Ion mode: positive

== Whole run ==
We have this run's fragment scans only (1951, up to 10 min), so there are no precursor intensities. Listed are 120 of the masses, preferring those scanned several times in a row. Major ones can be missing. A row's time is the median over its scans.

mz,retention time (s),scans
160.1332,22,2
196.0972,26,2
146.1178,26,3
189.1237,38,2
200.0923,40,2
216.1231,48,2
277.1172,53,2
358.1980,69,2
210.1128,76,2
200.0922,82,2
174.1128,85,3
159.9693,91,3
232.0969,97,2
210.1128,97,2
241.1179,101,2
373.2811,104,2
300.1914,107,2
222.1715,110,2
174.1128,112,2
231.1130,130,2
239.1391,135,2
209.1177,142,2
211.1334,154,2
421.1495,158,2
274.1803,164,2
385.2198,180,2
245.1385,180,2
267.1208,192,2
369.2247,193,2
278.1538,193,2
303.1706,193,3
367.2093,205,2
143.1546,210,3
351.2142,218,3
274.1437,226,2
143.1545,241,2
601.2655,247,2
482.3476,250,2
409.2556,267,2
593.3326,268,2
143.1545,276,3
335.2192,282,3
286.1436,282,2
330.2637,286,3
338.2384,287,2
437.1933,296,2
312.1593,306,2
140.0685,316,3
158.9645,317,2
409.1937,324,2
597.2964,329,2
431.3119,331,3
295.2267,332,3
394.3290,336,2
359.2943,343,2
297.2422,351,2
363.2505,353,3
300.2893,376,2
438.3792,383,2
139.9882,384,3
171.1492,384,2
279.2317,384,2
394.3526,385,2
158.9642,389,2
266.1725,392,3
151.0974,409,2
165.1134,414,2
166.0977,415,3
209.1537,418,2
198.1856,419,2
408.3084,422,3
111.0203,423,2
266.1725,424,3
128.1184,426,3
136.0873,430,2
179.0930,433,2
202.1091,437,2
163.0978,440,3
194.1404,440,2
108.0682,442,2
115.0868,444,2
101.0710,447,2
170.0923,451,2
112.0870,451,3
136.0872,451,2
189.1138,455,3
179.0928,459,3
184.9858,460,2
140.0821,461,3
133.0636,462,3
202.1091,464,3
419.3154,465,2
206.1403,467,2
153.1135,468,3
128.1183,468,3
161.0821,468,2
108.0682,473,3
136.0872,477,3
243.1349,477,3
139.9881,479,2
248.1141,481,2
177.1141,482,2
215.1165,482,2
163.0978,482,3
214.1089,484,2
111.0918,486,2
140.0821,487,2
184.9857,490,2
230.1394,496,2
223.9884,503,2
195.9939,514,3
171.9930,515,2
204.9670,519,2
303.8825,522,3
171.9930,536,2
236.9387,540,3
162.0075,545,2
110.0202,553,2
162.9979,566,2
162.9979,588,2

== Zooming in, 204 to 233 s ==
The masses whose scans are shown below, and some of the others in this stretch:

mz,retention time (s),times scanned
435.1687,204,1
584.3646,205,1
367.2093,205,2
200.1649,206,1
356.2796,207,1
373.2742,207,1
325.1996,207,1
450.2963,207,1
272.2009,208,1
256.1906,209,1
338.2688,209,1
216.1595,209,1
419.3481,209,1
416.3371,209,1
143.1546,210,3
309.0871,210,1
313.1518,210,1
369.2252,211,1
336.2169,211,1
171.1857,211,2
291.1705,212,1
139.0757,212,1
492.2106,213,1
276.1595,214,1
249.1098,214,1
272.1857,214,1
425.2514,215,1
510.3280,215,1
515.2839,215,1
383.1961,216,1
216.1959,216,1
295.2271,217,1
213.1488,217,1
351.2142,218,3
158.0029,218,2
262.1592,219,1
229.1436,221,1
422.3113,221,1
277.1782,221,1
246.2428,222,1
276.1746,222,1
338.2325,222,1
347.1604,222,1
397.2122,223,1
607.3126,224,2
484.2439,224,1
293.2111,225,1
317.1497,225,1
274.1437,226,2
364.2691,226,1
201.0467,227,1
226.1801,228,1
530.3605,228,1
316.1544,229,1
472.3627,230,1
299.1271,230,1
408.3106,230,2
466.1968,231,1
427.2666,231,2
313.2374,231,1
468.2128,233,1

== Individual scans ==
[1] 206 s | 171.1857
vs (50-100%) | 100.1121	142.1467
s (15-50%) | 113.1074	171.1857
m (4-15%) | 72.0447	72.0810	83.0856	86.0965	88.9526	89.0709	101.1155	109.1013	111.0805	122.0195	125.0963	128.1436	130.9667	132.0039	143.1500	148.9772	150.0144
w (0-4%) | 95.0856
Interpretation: Ion C10H23N2+, likely [M+H]+ of C10H22N2; structure open. Confidence 0.87.
Annotated peaks:
  72.0810 = C4H10N+ (loss of C6H13N)
  83.0856 = C6H11+ (loss of C4H12N2)
  86.0965 = C5H12N+ (loss of C5H11N)
  100.1121 = C6H14N+ (loss of C4H9N)
  113.1074 = C6H13N2+ (loss of C4H10)
  128.1436 = C8H18N+ (loss of C2H5N)
  171.1857 = precursor
Structure candidates for C10H22N2 [M+H]+, most likely first:
  N,N,N',N'-tetraethylethene-1,2-diamine, CCN(C=CN(CC)CC)CC, p=15%
  other, p=85%

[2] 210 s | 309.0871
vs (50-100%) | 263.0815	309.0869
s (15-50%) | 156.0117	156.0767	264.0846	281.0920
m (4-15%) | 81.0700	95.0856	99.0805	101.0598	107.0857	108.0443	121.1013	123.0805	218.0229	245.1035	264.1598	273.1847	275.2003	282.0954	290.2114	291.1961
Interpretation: [M+H]+ of C17H12N2O4, probably Flazin, O=C(O)c1cc2c([nH]c3ccccc32)c(-c2ccc(CO)o2)n1. Confidence 0.75.
Annotated peaks:
  108.0443 = C6H6NO+
  263.0815 = C16H11N2O2+ (loss of CH2O2)
  281.0920 = C16H13N2O3+ (loss of CO)
  309.0869 = precursor
Structure candidates for C17H12N2O4 [M+H]+, most likely first:
  Flazin, O=C(O)c1cc2c([nH]c3ccccc32)c(-c2ccc(CO)o2)n1, p=75%
  other, p=25%

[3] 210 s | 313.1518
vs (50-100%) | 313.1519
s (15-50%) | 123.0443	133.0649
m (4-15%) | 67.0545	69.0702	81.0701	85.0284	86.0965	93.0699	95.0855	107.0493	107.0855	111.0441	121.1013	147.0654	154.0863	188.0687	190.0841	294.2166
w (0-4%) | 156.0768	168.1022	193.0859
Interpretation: Tentative composition C16H22N2NaO3+. A better scan would help confirm this. Confidence 0.71.
Annotated peaks:
  67.0545 = C5H7+
  69.0702 = C5H9+
  81.0701 = C6H9+
  85.0284 = C4H5O2+
  86.0965 = C5H12N+
  93.0699 = C7H9+
  95.0855 = C7H11+
  107.0493 = C7H7O+
  107.0855 = C8H11+
  111.0441 = C6H7O2+
  121.1013 = C9H13+ (loss of C7H9N2NaO3)
  123.0443 = C7H7O2+ (loss of C9H15N2NaO)
  133.0649 = C9H9O+ (loss of C7H13N2NaO2)
  154.0863 = C8H12NO2+ (loss of C8H10NNaO)
  168.1022 = C9H14NO2+ (loss of C7H8NNaO)
  188.0687 = C9H11NNaO2+ (loss of C7H11NO)
  190.0841 = C9H13NNaO2+ (loss of C7H9NO)
  193.0859 = C11H13O3+ (loss of C5H9N2Na)
  313.1519 = precursor

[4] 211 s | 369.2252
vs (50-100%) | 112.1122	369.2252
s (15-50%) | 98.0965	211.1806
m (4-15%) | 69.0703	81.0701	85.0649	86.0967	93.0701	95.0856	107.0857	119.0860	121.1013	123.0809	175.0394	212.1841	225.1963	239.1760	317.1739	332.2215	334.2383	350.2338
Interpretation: By mass alone: 123.0809 C8H11O+, 121.1013 C9H13+, 119.0860 C9H11+, 112.1122 C7H14N+, 107.0857 C8H11+, 98.0965 C6H12N+, 95.0856 C7H11+, 93.0701 C7H9+, 86.0967 C5H12N+, 85.0649 C5H9O+, 81.0701 C6H9+, 69.0703 C5H9+. No confident formula. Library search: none.

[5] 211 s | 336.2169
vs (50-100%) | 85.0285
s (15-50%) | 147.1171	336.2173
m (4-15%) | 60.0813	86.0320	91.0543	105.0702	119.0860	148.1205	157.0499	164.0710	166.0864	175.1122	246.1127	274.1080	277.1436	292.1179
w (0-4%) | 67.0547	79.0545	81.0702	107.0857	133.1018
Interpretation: A weak lead: CAR 12:4, C19H29NO4, [M+H]+. Confidence 0.63.
Annotated peaks:
  60.0813 = C3H10N+
  85.0285 = C4H5O2+
  91.0543 = C7H7+
  105.0702 = C8H9+
  119.0860 = C9H11+
  147.1171 = C11H15+ (loss of C8H15NO4)
  157.0499 = C7H9O4+ (loss of C12H21N)
  164.0710 = C9H10NO2+ (loss of C10H20O2)
  166.0864 = C9H12NO2+ (loss of C10H18O2)
  175.1122 = C12H15O+ (loss of C7H15NO3)
  277.1436 = C16H21O4+ (loss of C3H9N)
  336.2173 = precursor

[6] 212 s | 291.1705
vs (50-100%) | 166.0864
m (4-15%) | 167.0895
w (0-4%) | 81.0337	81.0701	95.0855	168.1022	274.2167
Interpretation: Tentative composition C16H23N2O3+. A better scan would help confirm this. Confidence 0.74.
Annotated peaks:
  166.0864 = C9H12NO2+ (loss of C7H11NO)

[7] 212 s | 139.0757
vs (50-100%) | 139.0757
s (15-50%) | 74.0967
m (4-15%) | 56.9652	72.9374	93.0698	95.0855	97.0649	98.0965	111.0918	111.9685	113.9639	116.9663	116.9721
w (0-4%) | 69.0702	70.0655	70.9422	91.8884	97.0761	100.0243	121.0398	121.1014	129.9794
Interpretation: Mass differences fit C2H2O to 97.0649, CO2 to 95.0855, CH2O2 to 93.0698. By mass alone: 97.0761 C5H9N2+, 97.0649 C6H9O+, 95.0855 C7H11+, 93.0698 C7H9+, 74.0967 C4H12N+, 70.0655 C4H8N+, 69.0702 C5H9+. No confident formula. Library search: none.

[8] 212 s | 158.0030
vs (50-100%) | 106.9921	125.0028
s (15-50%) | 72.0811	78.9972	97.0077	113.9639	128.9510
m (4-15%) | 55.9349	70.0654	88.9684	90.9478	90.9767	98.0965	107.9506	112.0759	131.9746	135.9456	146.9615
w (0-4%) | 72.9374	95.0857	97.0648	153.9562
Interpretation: No confident formula. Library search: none.

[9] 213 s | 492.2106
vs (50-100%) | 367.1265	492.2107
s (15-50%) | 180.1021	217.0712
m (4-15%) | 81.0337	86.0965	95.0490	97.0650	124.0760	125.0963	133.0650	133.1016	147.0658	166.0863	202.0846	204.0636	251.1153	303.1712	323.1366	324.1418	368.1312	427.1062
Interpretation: Tentative composition C25H31N3NaO6+. Confidence 0.54.
Annotated peaks:
  81.0337 = C5H5O+
  86.0965 = C5H12N+
  95.0490 = C6H7O+
  97.0650 = C6H9O+
  124.0760 = C7H10NO+
  125.0963 = C8H13O+
  133.0650 = C9H9O+
  133.1016 = C10H13+
  147.0658 = C6H11O4+
  166.0863 = C9H12NO2+
  180.1021 = C10H14NO2+
  202.0846 = C10H13NNaO2+
  204.0636 = C9H11NNaO3+
  217.0712 = C9H13O6+
  251.1153 = C14H16N2NaO+
  303.1712 = C17H23N2O3+ (loss of C8H8NNaO3)
  323.1366 = C17H20N2NaO3+ (loss of C8H11NO3)
  367.1265 = C18H20N2NaO5+ (loss of C7H11NO)
  492.2107 = precursor

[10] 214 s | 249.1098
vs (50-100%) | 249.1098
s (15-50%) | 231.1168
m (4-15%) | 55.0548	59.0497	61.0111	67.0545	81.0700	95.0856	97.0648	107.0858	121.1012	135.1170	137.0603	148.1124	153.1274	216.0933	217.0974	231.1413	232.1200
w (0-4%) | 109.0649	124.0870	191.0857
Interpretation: Ion C12H18NaO4+, likely [M+Na]+ of C12H18O4; structure open. Another ion of the same compound would help confirm this. Confidence 0.85.
Annotated peaks:
  55.0548 = C4H7+ (loss of C8H11NaO4)
  59.0497 = C3H7O+ (loss of C9H11NaO3)
  67.0545 = C5H7+ (loss of C7H11NaO4)
  81.0700 = C6H9+ (loss of C6H9NaO4)
  95.0856 = C7H11+ (loss of C5H7NaO4)
  97.0648 = C6H9O+ (loss of C6H9NaO3)
  107.0858 = C8H11+ (loss of C4H7NaO4)
  109.0649 = C7H9O+ (loss of C5H9NaO3)
  121.1012 = C9H13+ (loss of C3H5NaO4)
  135.1170 = C10H15+ (loss of C2H3NaO4)
  137.0603 = C8H9O2+ (loss of C4H9NaO2)
  153.1274 = C10H17O+ (loss of C2HNaO3)
  249.1098 = precursor

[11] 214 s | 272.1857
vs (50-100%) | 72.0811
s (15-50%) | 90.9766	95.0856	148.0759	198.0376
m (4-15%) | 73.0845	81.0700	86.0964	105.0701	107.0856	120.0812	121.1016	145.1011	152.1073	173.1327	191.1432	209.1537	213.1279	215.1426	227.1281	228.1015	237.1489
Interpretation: Tentative composition C14H26NO4+. Confidence 0.55.
Annotated peaks:
  72.0811 = C4H10N+
  81.0700 = C6H9+ (loss of C8H17NO4)
  86.0964 = C5H12N+ (loss of C9H14O4)
  95.0856 = C7H11+ (loss of C7H15NO4)
  105.0701 = C8H9+
  107.0856 = C8H11+ (loss of C6H15NO4)
  120.0812 = C8H10N+
  121.1016 = C9H13+ (loss of C5H13NO4)
  145.1011 = C11H13+
  148.0759 = C9H10NO+
  152.1073 = C9H14NO+ (loss of C5H12O3)
  173.1327 = C13H17+
  191.1432 = C13H19O+
  209.1537 = C13H21O2+ (loss of CH5NO2)
  227.1281 = C12H19O4+ (loss of C2H7N)
  237.1489 = C14H21O3+ (loss of H2O + NH3)

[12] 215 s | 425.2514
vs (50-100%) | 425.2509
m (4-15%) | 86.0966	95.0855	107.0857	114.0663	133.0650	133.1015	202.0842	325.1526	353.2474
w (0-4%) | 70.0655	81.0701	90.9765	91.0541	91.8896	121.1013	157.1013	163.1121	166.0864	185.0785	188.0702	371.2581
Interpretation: By mass alone: 163.1121 C11H15O+, 157.1013 C12H13+, 133.1015 C10H13+, 121.1013 C9H13+, 114.0663 C4H8N3O+, 107.0857 C8H11+, 95.0855 C7H11+, 91.0541 C7H7+, 86.0966 C5H12N+, 81.0701 C6H9+, 70.0655 C4H8N+. No confident formula. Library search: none.

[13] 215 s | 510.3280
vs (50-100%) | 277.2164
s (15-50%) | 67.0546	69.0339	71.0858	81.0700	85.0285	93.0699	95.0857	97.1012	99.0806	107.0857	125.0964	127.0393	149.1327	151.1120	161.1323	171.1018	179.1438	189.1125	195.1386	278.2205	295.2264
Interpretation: Ion C24H48NO10+, likely [M+NH4]+ of C24H44O10; structure open. Confidence 0.88.
Annotated peaks:
  67.0546 = C5H7+
  69.0339 = C4H5O+
  71.0858 = C5H11+
  81.0700 = C6H9+
  85.0285 = C4H5O2+
  93.0699 = C7H9+
  95.0857 = C7H11+
  97.1012 = C7H13+
  99.0806 = C6H11O+
  107.0857 = C8H11+
  125.0964 = C8H13O+
  127.0393 = C6H7O3+
  149.1327 = C11H17+
  151.1120 = C10H15O+
  161.1323 = C12H17+
  171.1018 = C9H15O3+
  179.1438 = C12H19O+
  189.1125 = C9H17O4+
  195.1386 = C12H19O2+
  277.2164 = C18H29O2+

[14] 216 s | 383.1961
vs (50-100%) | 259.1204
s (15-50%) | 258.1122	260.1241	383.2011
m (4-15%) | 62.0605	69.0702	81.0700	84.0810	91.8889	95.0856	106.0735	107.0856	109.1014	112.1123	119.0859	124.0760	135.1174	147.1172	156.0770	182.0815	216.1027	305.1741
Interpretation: Ion C22H27N2O4+, likely [M+H]+ of C22H26N2O4; structure open. Confidence 0.73.
Annotated peaks:
  62.0605 = C2H8NO+
  69.0702 = C5H9+
  81.0700 = C6H9+
  84.0810 = C5H10N+
  95.0856 = C7H11+
  107.0856 = C8H11+
  109.1014 = C8H13+
  112.1123 = C7H14N+
  119.0859 = C9H11+
  124.0760 = C7H10NO+
  135.1174 = C10H15+
  147.1172 = C11H15+
  182.0815 = C9H12NO3+
  216.1027 = C13H14NO2+ (loss of C9H13NO2)
  258.1122 = C15H16NO3+ (loss of C7H11NO)
  259.1204 = C15H17NO3+•
  305.1741 = C18H25O4+ (loss of C4H2N2)
  383.2011 = precursor

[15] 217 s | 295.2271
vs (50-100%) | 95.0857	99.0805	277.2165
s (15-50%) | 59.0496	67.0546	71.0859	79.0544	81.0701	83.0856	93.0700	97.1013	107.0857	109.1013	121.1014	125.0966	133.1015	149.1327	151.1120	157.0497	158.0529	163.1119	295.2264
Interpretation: Mass differences fit H2O to 277.2165. By mass alone: 163.1119 C11H15O+, 151.1120 C10H15O+, 149.1327 C11H17+, 133.1015 C10H13+, 125.0966 C8H13O+, 121.1014 C9H13+, 109.1013 C8H13+, 107.0857 C8H11+, 99.0805 C6H11O+, 97.1013 C7H13+, 95.0857 C7H11+, 93.0700 C7H9+, 83.0856 C6H11+, 81.0701 C6H9+, 79.0544 C6H7+, 71.0859 C5H11+, 67.0546 C5H7+, 59.0496 C3H7O+. No confident formula. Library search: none.

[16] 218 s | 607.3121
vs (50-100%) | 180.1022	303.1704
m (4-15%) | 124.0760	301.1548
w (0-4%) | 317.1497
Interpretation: Tentative composition C33H43N4O7+. Confidence 0.82. Class: Tetrapyrroles and derivatives.
Annotated peaks:
  124.0760 = C7H10NO+
  180.1022 = C10H14NO2+
  301.1548 = C17H21N2O3+
  303.1704 = C17H23N2O3+

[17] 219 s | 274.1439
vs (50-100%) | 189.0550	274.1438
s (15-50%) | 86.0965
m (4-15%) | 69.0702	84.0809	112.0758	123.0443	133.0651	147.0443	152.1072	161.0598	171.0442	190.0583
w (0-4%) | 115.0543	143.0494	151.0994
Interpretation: Tentatively O=C(C=CC=Cc1ccc(O)c(O)c1)N1CCCCC1 (C16H19NO3, [M+H]+). Confidence 0.66. Class: Piperidines.
Annotated peaks:
  69.0702 = C5H9+
  84.0809 = C5H10N+ (loss of C11H10O3)
  86.0965 = C5H12N+ (loss of C11H8O3)
  112.0758 = C6H10NO+ (loss of C10H10O2)
  123.0443 = C7H7O2+ (loss of C9H13NO)
  133.0651 = C9H9O+ (loss of C7H11NO2)
  147.0443 = C9H7O2+ (loss of C7H13NO)
  152.1072 = C9H14NO+ (loss of C7H6O2)
  161.0598 = C10H9O2+ (loss of C6H11NO)
  171.0442 = C11H7O2+ (loss of C5H13NO)
  189.0550 = C11H9O3+ (loss of C5H11N)
  274.1438 = precursor
Structure candidates for C16H19NO3 [M+H]+, most likely first:
  O=C(C=CC=Cc1ccc(O)c(O)c1)N1CCCCC1, p=66%
  other, p=34%

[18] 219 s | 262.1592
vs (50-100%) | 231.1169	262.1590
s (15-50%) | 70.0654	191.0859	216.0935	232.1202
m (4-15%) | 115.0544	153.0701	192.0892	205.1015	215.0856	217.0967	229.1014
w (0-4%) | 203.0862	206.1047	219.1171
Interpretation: [M+H]+ of C19H19N; a weak lead is Norcyclobenzaprine, CNCCC=C1c2ccccc2C=Cc2ccccc21 or something close to it. Confidence 0.67. Class: Dibenzocycloheptenes.
Annotated peaks:
  70.0654 = C4H8N+ (loss of C15H12)
  115.0544 = C9H7+ (loss of C10H13N)
  153.0701 = C12H9+ (loss of C7H11N)
  191.0859 = C15H11+ (loss of C4H9N)
  203.0862 = C16H11+ (loss of C3H9N)
  205.1015 = C16H13+ (loss of C3H7N)
  216.0935 = C17H12+•
  219.1171 = C17H15+ (loss of C2H5N)
  231.1169 = C18H15+ (loss of CH5N)
  262.1590 = precursor
Structure candidates for C19H19N [M+H]+, most likely first:
  Norcyclobenzaprine, CNCCC=C1c2ccccc2C=Cc2ccccc21, p=48%
  CNCCC=C1C=c2ccccc2=Cc2ccccc21, p=10%
  CNCC=CC12CC(c3ccccc31)c1ccccc12, p=6%
  other, p=36%

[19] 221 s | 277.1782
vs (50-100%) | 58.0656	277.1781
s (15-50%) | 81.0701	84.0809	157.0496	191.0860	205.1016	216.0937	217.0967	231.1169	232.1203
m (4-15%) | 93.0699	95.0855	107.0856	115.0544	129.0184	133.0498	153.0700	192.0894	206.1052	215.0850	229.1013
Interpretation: Ion C20H22N+, likely [M+H]+ of C20H21N; structure open. The selected precursor is its M+1 isotope peak. Confidence 0.89.

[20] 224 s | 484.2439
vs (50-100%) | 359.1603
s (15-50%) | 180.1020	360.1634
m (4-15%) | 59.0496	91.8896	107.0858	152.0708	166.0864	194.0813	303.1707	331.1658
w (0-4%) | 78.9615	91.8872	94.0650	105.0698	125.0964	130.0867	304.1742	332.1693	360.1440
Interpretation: Ion C26H34N3O6+, likely [M+H]+ of C26H33N3O6; structure open. Confidence 0.76.
Annotated peaks:
  59.0496 = C3H7O+
  107.0858 = C8H11+
  152.0708 = C8H10NO2+
  166.0864 = C9H12NO2+
  180.1020 = C10H14NO2+
  194.0813 = C10H12NO3+
  303.1707 = C17H23N2O3+ (loss of C9H11NO3)
  331.1658 = C18H23N2O4+ (loss of C8H11NO2)
  359.1603 = C19H23N2O5+ (loss of C7H11NO)

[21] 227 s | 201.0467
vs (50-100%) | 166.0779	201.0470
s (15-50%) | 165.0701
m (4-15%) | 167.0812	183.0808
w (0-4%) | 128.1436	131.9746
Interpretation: Ion formula C13H10Cl+; adduct and structure open. A better scan would help confirm this. Confidence 0.94.
Annotated peaks:
  165.0701 = C13H9+ (loss of HCl)
  166.0779 = C13H10+•
  201.0470 = precursor

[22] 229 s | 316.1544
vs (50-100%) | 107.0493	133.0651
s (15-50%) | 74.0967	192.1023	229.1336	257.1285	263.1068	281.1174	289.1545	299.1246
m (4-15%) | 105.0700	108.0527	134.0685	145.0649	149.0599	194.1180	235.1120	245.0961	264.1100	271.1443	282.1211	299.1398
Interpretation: Tentatively Enterolactone, O=C1OCC(Cc2cccc(O)c2)C1Cc1cccc(O)c1 (C18H18O4, [M+NH4]+). Confidence 0.62. Class: Furanoid lignans.
Annotated peaks:
  105.0700 = C8H9+
  107.0493 = C7H7O+
  133.0651 = C9H9O+ (loss of C9H13NO3)
  145.0649 = C10H9O+ (loss of C8H13NO3)
  149.0599 = C9H9O2+ (loss of C9H13NO2)
  192.1023 = C11H14NO2+ (loss of C7H8O2)
  194.1180 = C11H16NO2+ (loss of C7H6O2)
  235.1120 = C17H15O+
  245.0961 = C18H13O+
  263.1068 = C18H15O2+ (loss of 2 H2O + NH3)
  281.1174 = C18H17O3+ (loss of H2O + NH3)
Structure candidates for C18H18O4 [M+NH4]+, most likely first:
  Enterolactone, O=C1OCC(Cc2cccc(O)c2)C1Cc1cccc(O)c1, p=62%
  4,5-bis[(3-hydroxyphenyl)methyl]oxolan-3-one, O=C1COC(Cc2cccc(O)c2)C1Cc1cccc(O)c1, p=9%
  4,4-bis[(3-hydroxyphenyl)methyl]oxolan-2-one, O=C1CC(Cc2cccc(O)c2)(Cc2cccc(O)c2)CO1, p=5%
  other, p=24%

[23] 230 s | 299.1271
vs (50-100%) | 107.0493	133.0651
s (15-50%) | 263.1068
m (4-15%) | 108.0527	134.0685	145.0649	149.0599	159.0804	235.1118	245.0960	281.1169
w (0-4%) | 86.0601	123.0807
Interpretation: Comes out with scan 22, and together they fit one molecule, C18H18O4, as [M+NH4]+ there and [M+H]+ here. Putatively Enterolactone (C18H18O4, [M+H]+): O=C1OCC(Cc2cccc(O)c2)C1Cc1cccc(O)c1 Regioisomers cannot be ruled out by MS2. Class: Furanoid lignans.
Annotated peaks:
  107.0493 = C7H7O+ (loss of C11H12O3)
  133.0651 = C9H9O+ (loss of C9H10O3)
  145.0649 = C10H9O+ (loss of C8H10O3)
  149.0599 = C9H9O2+ (loss of C9H10O2)
  159.0804 = C11H11O+ (loss of C7H8O3)
  235.1118 = C17H15O+ (loss of CH2O2 + H2O)
  245.0960 = C18H13O+ (loss of 3 H2O)
  263.1068 = C18H15O2+ (loss of 2 H2O)
  281.1169 = C18H17O3+ (loss of H2O)

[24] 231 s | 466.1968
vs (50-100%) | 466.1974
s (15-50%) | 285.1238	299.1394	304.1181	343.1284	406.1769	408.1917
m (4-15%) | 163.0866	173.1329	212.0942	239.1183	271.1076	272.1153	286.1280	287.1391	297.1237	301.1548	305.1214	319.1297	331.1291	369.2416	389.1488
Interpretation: Ion C25H28N3O6+, likely [M+H]+ of C25H27N3O6; structure open. Confidence 0.79.
Annotated peaks:
  163.0866 = C9H11N2O+
  173.1329 = C13H17+
  212.0942 = C13H12N2O+•
  239.1183 = C15H15N2O+
  271.1076 = C15H15N2O3+ (loss of C10H13NO3)
  272.1153 = C15H16N2O3+•
  285.1238 = C16H17N2O3+ (loss of C9H11NO3)
  287.1391 = C16H19N2O3+ (loss of C9H9NO3)
  297.1237 = C17H17N2O3+ (loss of C8H11NO3)
  299.1394 = C17H19N2O3+ (loss of C8H9NO3)
  301.1548 = C17H21N2O3+ (loss of C8H7NO3)
  304.1181 = C16H18NO5+ (loss of C9H10N2O)
  319.1297 = C16H19N2O5+ (loss of C9H9NO)
  331.1291 = C17H19N2O5+ (loss of C8H9NO)
  343.1284 = C18H19N2O5+ (loss of C7H9NO)
  389.1488 = C23H21N2O4+ (loss of C2H7NO2)
  406.1769 = C23H24N3O4+ (loss of C2H4O2)
  408.1917 = C23H26N3O4+ (loss of C2H2O2)
  466.1974 = precursor
Structure candidates for C25H27N3O6 [M+H]+, most likely first:
  Uroerythrin, C=CC1=C(C)C(=O)N=C1C=c1[nH]c(=Cc2[nH]c(O)c(C)c2CCC(=O)O)c(CCC(=O)O)c1C, p=7%
  C=CC1=C(C)C(=O)NC1=Cc1[nH]c(C=C2NC(=O)C(C)=C2CCC(=O)O)c(CCC(=O)O)c1C, p=5%
  C=CC1=C(C)C(C=c2[nH]c(=Cc3[nH]c(O)c(C)c3CCC(=O)O)c(CCC(=O)O)c2C)=NC1=O, p=5%
  other, p=83%

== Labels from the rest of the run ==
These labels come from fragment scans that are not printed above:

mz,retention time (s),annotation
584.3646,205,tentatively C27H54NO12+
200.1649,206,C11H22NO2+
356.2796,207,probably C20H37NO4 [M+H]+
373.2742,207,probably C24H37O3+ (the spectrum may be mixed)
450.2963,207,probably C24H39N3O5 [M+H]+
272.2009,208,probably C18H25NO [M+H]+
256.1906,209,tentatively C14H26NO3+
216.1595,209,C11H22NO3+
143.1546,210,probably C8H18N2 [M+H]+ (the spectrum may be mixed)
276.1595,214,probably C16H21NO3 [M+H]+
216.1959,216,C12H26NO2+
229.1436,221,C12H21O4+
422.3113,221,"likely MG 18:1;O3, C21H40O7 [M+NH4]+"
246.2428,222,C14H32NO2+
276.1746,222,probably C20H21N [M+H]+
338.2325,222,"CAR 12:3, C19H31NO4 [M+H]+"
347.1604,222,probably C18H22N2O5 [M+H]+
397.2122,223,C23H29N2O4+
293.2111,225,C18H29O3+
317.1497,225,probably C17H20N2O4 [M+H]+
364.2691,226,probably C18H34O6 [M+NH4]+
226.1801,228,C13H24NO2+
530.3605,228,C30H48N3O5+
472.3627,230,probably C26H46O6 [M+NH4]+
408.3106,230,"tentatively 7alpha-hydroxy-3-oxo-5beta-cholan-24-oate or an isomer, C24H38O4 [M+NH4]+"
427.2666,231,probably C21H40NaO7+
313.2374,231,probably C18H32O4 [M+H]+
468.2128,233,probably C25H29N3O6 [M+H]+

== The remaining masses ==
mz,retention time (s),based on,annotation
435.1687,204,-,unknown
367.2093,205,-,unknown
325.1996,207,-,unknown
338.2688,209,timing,probably [M+H-H2O]+ of the molecule that gives 356.2796 (C20H37NO4)
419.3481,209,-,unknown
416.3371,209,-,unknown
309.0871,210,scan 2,"likely Flazin, C17H12N2O4 [M+H]+"
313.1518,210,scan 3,tentatively C16H22N2NaO3+
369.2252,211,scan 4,unknown
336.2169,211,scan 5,"tentatively CAR 12:4, C19H29NO4 [M+H]+"
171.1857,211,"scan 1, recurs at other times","probably C10H22N2 [M+H]+ (perhaps background, or a peak's tail)"
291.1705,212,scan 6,tentatively C16H23N2O3+
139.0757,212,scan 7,unknown
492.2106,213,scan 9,tentatively C25H31N3NaO6+
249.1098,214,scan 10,probably C12H18O4 [M+Na]+
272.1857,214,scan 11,tentatively C14H26NO4+
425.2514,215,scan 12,unknown
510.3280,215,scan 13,probably C24H44O10 [M+NH4]+
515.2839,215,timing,probably [M+Na]+ of the molecule that gives 510.3280 (C24H44O10)
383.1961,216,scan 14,probably C22H26N2O4 [M+H]+
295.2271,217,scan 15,unknown
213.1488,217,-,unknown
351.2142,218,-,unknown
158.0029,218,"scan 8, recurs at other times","unknown (perhaps background, or a peak's tail)"
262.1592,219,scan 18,"tentatively Norcyclobenzaprine or an isomer, C19H19N [M+H]+"
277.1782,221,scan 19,perhaps an isotope peak of C20H22N+
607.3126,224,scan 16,tentatively C33H43N4O7+
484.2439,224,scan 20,probably C26H33N3O6 [M+H]+
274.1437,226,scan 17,"tentatively O=C(C=CC=Cc1ccc(O)c(O)c1)N1CCCCC1, C16H19NO3 [M+H]+"
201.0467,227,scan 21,probably C13H10Cl+
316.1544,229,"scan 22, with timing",probably [M+NH4]+ of the molecule that gives 299.1271 (putatively Enterolactone)
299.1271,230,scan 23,"putatively Enterolactone, C18H18O4 [M+H]+"
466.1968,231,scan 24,probably C25H27N3O6 [M+H]+

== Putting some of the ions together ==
- At 207 s, 2 masses probably come from one molecule, C20H37NO4: 356.2796 [M+H]+ and 338.2688 [M+H-H2O]+.
- At 215 s, 2 masses probably come from one molecule, C24H44O10: 510.3280 [M+NH4]+ and 515.2839 [M+Na]+.
- At 230 s, 2 masses probably come from one molecule, putatively Enterolactone (C18H18O4): 299.1271 [M+H]+ and 316.1544 [M+NH4]+.